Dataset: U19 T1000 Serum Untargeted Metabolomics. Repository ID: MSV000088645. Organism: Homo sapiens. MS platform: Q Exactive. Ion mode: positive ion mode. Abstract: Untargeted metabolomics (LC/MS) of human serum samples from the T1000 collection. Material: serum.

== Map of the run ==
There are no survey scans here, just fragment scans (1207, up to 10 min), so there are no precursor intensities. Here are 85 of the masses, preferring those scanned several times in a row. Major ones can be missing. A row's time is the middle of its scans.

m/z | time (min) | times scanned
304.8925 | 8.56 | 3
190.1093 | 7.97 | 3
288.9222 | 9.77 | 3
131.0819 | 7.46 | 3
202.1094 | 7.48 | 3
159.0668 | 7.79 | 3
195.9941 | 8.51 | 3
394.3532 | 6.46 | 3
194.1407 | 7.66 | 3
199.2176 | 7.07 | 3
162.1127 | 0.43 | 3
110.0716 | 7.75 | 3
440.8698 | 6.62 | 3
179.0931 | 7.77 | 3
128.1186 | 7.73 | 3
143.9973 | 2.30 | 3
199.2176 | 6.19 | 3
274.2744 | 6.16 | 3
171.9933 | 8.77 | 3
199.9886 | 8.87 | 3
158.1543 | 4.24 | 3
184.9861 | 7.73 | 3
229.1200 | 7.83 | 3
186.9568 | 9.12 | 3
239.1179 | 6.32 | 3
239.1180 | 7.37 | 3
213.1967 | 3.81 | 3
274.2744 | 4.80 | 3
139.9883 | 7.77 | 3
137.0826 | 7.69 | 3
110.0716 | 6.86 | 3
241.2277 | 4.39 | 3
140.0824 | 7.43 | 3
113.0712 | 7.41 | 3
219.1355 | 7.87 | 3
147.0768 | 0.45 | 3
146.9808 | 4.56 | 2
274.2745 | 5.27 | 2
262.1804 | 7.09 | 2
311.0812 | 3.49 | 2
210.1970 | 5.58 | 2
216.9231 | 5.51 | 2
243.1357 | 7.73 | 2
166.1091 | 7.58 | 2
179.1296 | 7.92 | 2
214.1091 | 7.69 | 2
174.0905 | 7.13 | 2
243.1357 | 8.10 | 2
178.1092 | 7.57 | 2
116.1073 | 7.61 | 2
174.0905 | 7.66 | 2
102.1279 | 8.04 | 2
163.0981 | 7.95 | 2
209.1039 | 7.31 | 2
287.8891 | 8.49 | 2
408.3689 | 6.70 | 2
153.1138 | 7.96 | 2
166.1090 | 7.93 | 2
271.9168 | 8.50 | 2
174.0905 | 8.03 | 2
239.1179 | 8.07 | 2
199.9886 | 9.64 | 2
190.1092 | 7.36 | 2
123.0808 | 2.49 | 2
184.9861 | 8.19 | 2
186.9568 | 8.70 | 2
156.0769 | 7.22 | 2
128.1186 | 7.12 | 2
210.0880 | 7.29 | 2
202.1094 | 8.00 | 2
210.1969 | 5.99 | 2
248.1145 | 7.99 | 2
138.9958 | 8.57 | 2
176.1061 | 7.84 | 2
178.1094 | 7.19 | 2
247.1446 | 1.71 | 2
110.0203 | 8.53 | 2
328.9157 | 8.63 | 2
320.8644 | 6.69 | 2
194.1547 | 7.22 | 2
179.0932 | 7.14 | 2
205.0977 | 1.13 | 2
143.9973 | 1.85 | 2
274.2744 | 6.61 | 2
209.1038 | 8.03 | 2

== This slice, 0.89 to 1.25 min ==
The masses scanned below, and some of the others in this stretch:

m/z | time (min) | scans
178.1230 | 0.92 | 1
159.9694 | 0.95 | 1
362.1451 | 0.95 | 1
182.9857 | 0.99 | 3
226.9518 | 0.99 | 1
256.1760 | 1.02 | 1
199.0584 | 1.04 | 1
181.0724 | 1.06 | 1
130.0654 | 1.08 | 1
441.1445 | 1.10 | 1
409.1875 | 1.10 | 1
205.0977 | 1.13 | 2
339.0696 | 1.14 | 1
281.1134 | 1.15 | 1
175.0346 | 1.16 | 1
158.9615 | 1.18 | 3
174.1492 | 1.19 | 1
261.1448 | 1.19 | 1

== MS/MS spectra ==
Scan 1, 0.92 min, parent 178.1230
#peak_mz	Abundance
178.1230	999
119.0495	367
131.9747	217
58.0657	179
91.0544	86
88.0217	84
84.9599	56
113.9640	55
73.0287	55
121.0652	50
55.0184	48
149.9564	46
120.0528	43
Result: Composition C11H16NO+; not identified further. (p = 1.00).
Chance of each structure for C11H16NO [M]+:
trimethyl(phenacyl)azanium, C[N+](C)(C)CC(=O)c1ccccc1, p=0.19
(2-formylphenyl)methyl-trimethylazanium, C[N+](C)(C)Cc1ccccc1C=O, p=0.16
(3-formylphenyl)methyl-trimethylazanium, C[N+](C)(C)Cc1cccc(C=O)c1, p=0.13
(4-formylphenyl)methyl-trimethylazanium, C[N+](C)(C)Cc1ccc(C=O)cc1, p=0.04
something else, p=0.48
Annotated peaks:
55.0184: C3H3O+
58.0657: C3H8N+
91.0544: C7H7+
119.0495: C8H7O+
121.0652: C8H9O+
178.1230: C11H16NO+ precursor

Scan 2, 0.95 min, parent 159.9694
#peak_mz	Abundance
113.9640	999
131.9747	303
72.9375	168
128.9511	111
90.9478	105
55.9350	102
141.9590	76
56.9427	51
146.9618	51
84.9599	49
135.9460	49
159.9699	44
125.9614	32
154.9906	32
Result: Likely inorganic or metal-containing ion. (p = 0.80)

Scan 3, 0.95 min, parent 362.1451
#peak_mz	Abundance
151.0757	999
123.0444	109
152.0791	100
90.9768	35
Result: C15H24NO9+; most likely C15H20O9 as [M+NH4]+. No structure assigned. (p = 0.85).
Annotated peaks:
123.0444: C7H7O2+
151.0757: C9H11O2+

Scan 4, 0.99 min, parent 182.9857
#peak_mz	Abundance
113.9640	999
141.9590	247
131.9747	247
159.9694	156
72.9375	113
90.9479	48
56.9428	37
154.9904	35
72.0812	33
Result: Likely inorganic or metal-containing ion. (p = 0.80)

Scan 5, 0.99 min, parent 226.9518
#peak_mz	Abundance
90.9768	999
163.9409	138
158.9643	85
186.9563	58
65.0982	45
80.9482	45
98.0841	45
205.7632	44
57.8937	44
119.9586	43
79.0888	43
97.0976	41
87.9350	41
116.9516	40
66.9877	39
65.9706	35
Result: Likely salt cluster ion. (p = 0.80)

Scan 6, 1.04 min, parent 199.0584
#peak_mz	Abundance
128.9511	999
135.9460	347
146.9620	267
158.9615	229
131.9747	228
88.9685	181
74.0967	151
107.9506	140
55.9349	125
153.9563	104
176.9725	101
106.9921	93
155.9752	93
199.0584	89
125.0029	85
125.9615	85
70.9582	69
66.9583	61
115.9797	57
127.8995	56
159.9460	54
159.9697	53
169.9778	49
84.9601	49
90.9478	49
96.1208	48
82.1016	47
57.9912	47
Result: Likely inorganic or metal-containing ion. (p = 0.80)

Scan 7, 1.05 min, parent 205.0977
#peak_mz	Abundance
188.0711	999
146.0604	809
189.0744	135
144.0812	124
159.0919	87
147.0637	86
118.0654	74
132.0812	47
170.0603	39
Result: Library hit: Tryptophan; C11H12N2O2; [M+H]+; NC(Cc1c[nH]c2ccccc12)C(=O)O. Ambiguous: O=C(O)CNCc1c[nH]c2ccccc12 fits too.
Annotated peaks:
118.0654: C8H8N+
132.0812: C9H10N+
144.0812: C10H10N+
146.0604: C9H8NO+
159.0919: C10H11N2+
170.0603: C11H8NO+
188.0711: C11H10NO2+

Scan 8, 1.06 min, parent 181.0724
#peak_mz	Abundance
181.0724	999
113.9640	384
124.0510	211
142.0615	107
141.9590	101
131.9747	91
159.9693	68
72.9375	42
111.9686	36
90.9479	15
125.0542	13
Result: Composition C7H9N4O2+; not identified further.

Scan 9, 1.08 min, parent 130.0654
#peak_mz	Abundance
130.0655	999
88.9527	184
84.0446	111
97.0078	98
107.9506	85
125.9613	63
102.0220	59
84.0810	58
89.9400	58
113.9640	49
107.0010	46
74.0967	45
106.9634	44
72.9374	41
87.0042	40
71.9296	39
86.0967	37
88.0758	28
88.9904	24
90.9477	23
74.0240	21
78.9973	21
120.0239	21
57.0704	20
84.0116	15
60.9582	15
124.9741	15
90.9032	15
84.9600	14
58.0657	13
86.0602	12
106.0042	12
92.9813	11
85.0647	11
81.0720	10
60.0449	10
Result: Best ion formula, uncertain: C9H8N+. May be an in-source fragment.

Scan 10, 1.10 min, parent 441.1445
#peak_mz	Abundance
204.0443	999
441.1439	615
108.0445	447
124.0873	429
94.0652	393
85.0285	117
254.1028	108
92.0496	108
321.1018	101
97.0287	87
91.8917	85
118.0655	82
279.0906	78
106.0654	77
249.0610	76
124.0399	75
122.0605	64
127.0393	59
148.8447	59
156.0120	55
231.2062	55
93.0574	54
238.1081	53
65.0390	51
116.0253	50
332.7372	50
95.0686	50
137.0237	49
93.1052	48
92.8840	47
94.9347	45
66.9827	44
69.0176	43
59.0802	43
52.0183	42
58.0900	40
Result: [M+H]+ of C18H24N4O7S, probably Cc1cc(C)nc(NS(=O)(=O)c2ccc(NC3OC(CO)C(O)C(O)C3O)cc2)n1. (p = 0.71).
Chance of each structure for C18H24N4O7S [M+H]+:
Cc1cc(C)nc(NS(=O)(=O)c2ccc(NC3OC(CO)C(O)C(O)C3O)cc2)n1, p=0.71
something else, p=0.29
Annotated peaks:
52.0183: C3H2N+
65.0390: C5H5+
85.0285: C4H5O2+
92.0496: C6H6N+
94.0652: C6H8N+
97.0287: C5H5O2+
106.0654: C7H8N+
108.0445: C6H6NO+
118.0655: C8H8N+
122.0605: C7H8NO+
124.0399: C6H6NO2+
124.0873: C6H10N3+ (piece *Nc1nc(C)cc(C)n1)
127.0393: C6H7O3+
137.0237: C7H5O3+
156.0120: C6H6NO2S+
238.1081: C12H16NO4+
254.1028: C12H16NO5+ (piece *c1ccc(NC2OC(CO)C(O)C(O)C2O)cc1)
441.1439: C18H25N4O7S+ precursor

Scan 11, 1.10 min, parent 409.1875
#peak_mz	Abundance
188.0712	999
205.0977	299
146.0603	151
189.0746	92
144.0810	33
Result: Elutes with scan 7, and the two masses fit one molecule, C11H12N2O2, as [M+H]+ there and [2M+H]+ here. That would make the ion C22H25N4O4+.
Annotated peaks:
146.0603: C9H8NO+
188.0712: C11H10NO2+
205.0977: C11H13N2O2+

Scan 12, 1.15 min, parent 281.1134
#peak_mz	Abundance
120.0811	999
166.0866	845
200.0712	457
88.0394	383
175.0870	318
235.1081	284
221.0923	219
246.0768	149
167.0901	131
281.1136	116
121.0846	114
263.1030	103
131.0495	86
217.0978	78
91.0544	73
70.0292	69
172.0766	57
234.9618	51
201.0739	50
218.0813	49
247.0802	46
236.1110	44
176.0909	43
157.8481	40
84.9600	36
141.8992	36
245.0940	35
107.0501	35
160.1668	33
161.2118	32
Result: [M+H]+ of Asp-Phe (C13H16N2O5); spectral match. NC(CC(=O)O)C(O)=NC(Cc1ccccc1)C(=O)O.
Annotated peaks:
70.0292: C3H4NO+
88.0394: C3H6NO2+
91.0544: C7H7+ benzyl/tropylium
107.0501: C7H7O+
120.0811: C8H10N+ phenylalanine immonium
131.0495: C9H7O+
166.0866: C9H12NO2+
172.0766: C11H10NO+
175.0870: C10H11N2O+
200.0712: C12H10NO2+
217.0978: C12H13N2O2+
218.0813: C12H12NO3+
221.0923: C11H13N2O3+ (piece *C(N)C(O)=NC(Cc1ccccc1)C(=O)O)
235.1081: C12H15N2O3+
246.0768: C13H12NO4+
263.1030: C13H15N2O4+
281.1136: C13H17N2O5+ precursor

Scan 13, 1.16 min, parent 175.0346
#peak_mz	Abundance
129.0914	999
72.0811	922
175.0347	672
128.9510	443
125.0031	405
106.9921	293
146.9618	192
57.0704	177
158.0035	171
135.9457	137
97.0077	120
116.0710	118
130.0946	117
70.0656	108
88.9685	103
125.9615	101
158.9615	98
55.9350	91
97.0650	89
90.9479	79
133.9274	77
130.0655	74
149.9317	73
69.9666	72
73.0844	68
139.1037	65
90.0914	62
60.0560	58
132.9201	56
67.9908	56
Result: Formula: undetermined. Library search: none.

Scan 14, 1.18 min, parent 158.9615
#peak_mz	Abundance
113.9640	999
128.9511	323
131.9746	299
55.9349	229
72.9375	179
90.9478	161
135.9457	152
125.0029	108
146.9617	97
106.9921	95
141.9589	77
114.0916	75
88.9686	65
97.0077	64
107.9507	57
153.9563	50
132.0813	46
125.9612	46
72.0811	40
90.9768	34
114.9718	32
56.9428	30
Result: Likely salt cluster ion. (p = 0.80)

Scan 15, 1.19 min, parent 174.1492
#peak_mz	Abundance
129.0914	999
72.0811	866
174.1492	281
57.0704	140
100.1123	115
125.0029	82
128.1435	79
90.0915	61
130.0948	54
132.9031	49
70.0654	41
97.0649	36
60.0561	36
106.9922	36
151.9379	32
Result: C9H20NO2+; most likely C9H19NO2 as [M+H]+. No structure assigned. (p = 0.99).
Chance of each structure for C9H19NO2 [M+H]+:
2-(dimethylamino)ethyl 3-methylbutanoate, CC(C)CC(=O)OCCN(C)C, p=0.09
2-(dimethylamino)ethyl 2-methylbutanoate, CCC(C)C(=O)OCCN(C)C, p=0.05
2-(ethylamino)ethyl 3-methylbutanoate, CCNCCOC(=O)CC(C)C, p=0.04
1-(dimethylamino)ethyl pentanoate, CCCCC(=O)OC(C)N(C)C, p=0.04
something else, p=0.78
Annotated peaks:
57.0704: C4H9+
70.0654: C4H8N+
72.0811: C4H10N+
90.0915: C4H12NO+
100.1123: C6H14N+
128.1435: C8H18N+
129.0914: C7H13O2+
174.1492: C9H20NO2+ precursor

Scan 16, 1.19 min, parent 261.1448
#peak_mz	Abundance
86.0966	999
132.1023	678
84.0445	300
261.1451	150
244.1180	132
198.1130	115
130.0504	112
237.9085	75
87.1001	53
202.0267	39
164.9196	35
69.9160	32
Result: Level 2: gamma-Glutamylleucine | C11H20N2O5 | [M+H]+ | CC(C)CC(N=C(O)CCC(N)C(=O)O)C(=O)O No standard was run, so an isomer is possible.
Annotated peaks:
84.0445: C4H6NO+
86.0966: C5H12N+
130.0504: C5H8NO3+
132.1023: C6H14NO2+
198.1130: C10H16NO3+
244.1180: C11H18NO5+
261.1451: C11H21N2O5+ precursor

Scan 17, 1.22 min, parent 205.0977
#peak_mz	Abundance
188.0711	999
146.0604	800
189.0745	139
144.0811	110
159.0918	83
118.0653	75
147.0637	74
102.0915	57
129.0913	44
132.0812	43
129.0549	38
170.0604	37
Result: [M+H]+ of Tryptophan (C11H12N2O2); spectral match. NC(Cc1c[nH]c2ccccc12)C(=O)O Could also be O=C(O)CNCc1c[nH]c2ccccc12.
Annotated peaks:
118.0653: C8H8N+
132.0812: C9H10N+
144.0811: C10H10N+
146.0604: C9H8NO+
159.0918: C10H11N2+
170.0604: C11H8NO+
188.0711: C11H10NO2+

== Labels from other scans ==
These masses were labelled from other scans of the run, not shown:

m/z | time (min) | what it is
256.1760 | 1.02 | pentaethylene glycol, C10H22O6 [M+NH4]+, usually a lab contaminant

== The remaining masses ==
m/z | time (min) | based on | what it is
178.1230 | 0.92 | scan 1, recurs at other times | C11H16NO+ (perhaps background, or a peak's tail)
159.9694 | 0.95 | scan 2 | probably an inorganic or metal-containing ion
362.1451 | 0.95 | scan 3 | probably C15H20O9 [M+NH4]+
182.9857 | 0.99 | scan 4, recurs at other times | probably an inorganic or metal-containing ion (perhaps background, or a peak's tail)
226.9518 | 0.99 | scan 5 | probably a salt cluster ion
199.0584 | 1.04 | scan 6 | probably an inorganic or metal-containing ion
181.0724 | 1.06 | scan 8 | probably C7H9N4O2+
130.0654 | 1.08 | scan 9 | tentatively C9H8N+
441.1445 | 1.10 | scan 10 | likely Cc1cc(C)nc(NS(=O)(=O)c2ccc(NC3OC(CO)C(O)C(O)C3O)cc2)n1, C18H24N4O7S [M+H]+
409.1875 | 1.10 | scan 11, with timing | probably [2M+H]+ of the molecule that gives 205.0977 (putatively Tryptophan or an isomer)
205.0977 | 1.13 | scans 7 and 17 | putatively Tryptophan or an isomer, C11H12N2O2 [M+H]+
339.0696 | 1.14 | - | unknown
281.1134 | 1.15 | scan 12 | putatively Asp-Phe, C13H16N2O5 [M+H]+
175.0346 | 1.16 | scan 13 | unknown
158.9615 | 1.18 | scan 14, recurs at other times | probably a salt cluster ion (perhaps background, or a peak's tail)
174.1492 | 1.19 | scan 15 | probably C9H19NO2 [M+H]+
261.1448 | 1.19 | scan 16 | putatively gamma-Glutamylleucine or an isomer, C11H20N2O5 [M+H]+

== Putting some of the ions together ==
- At 1.13 min, 2 masses probably come from one molecule, putatively Tryptophan or an isomer (C11H12N2O2): 205.0977 [M+H]+ and 409.1875 [2M+H]+.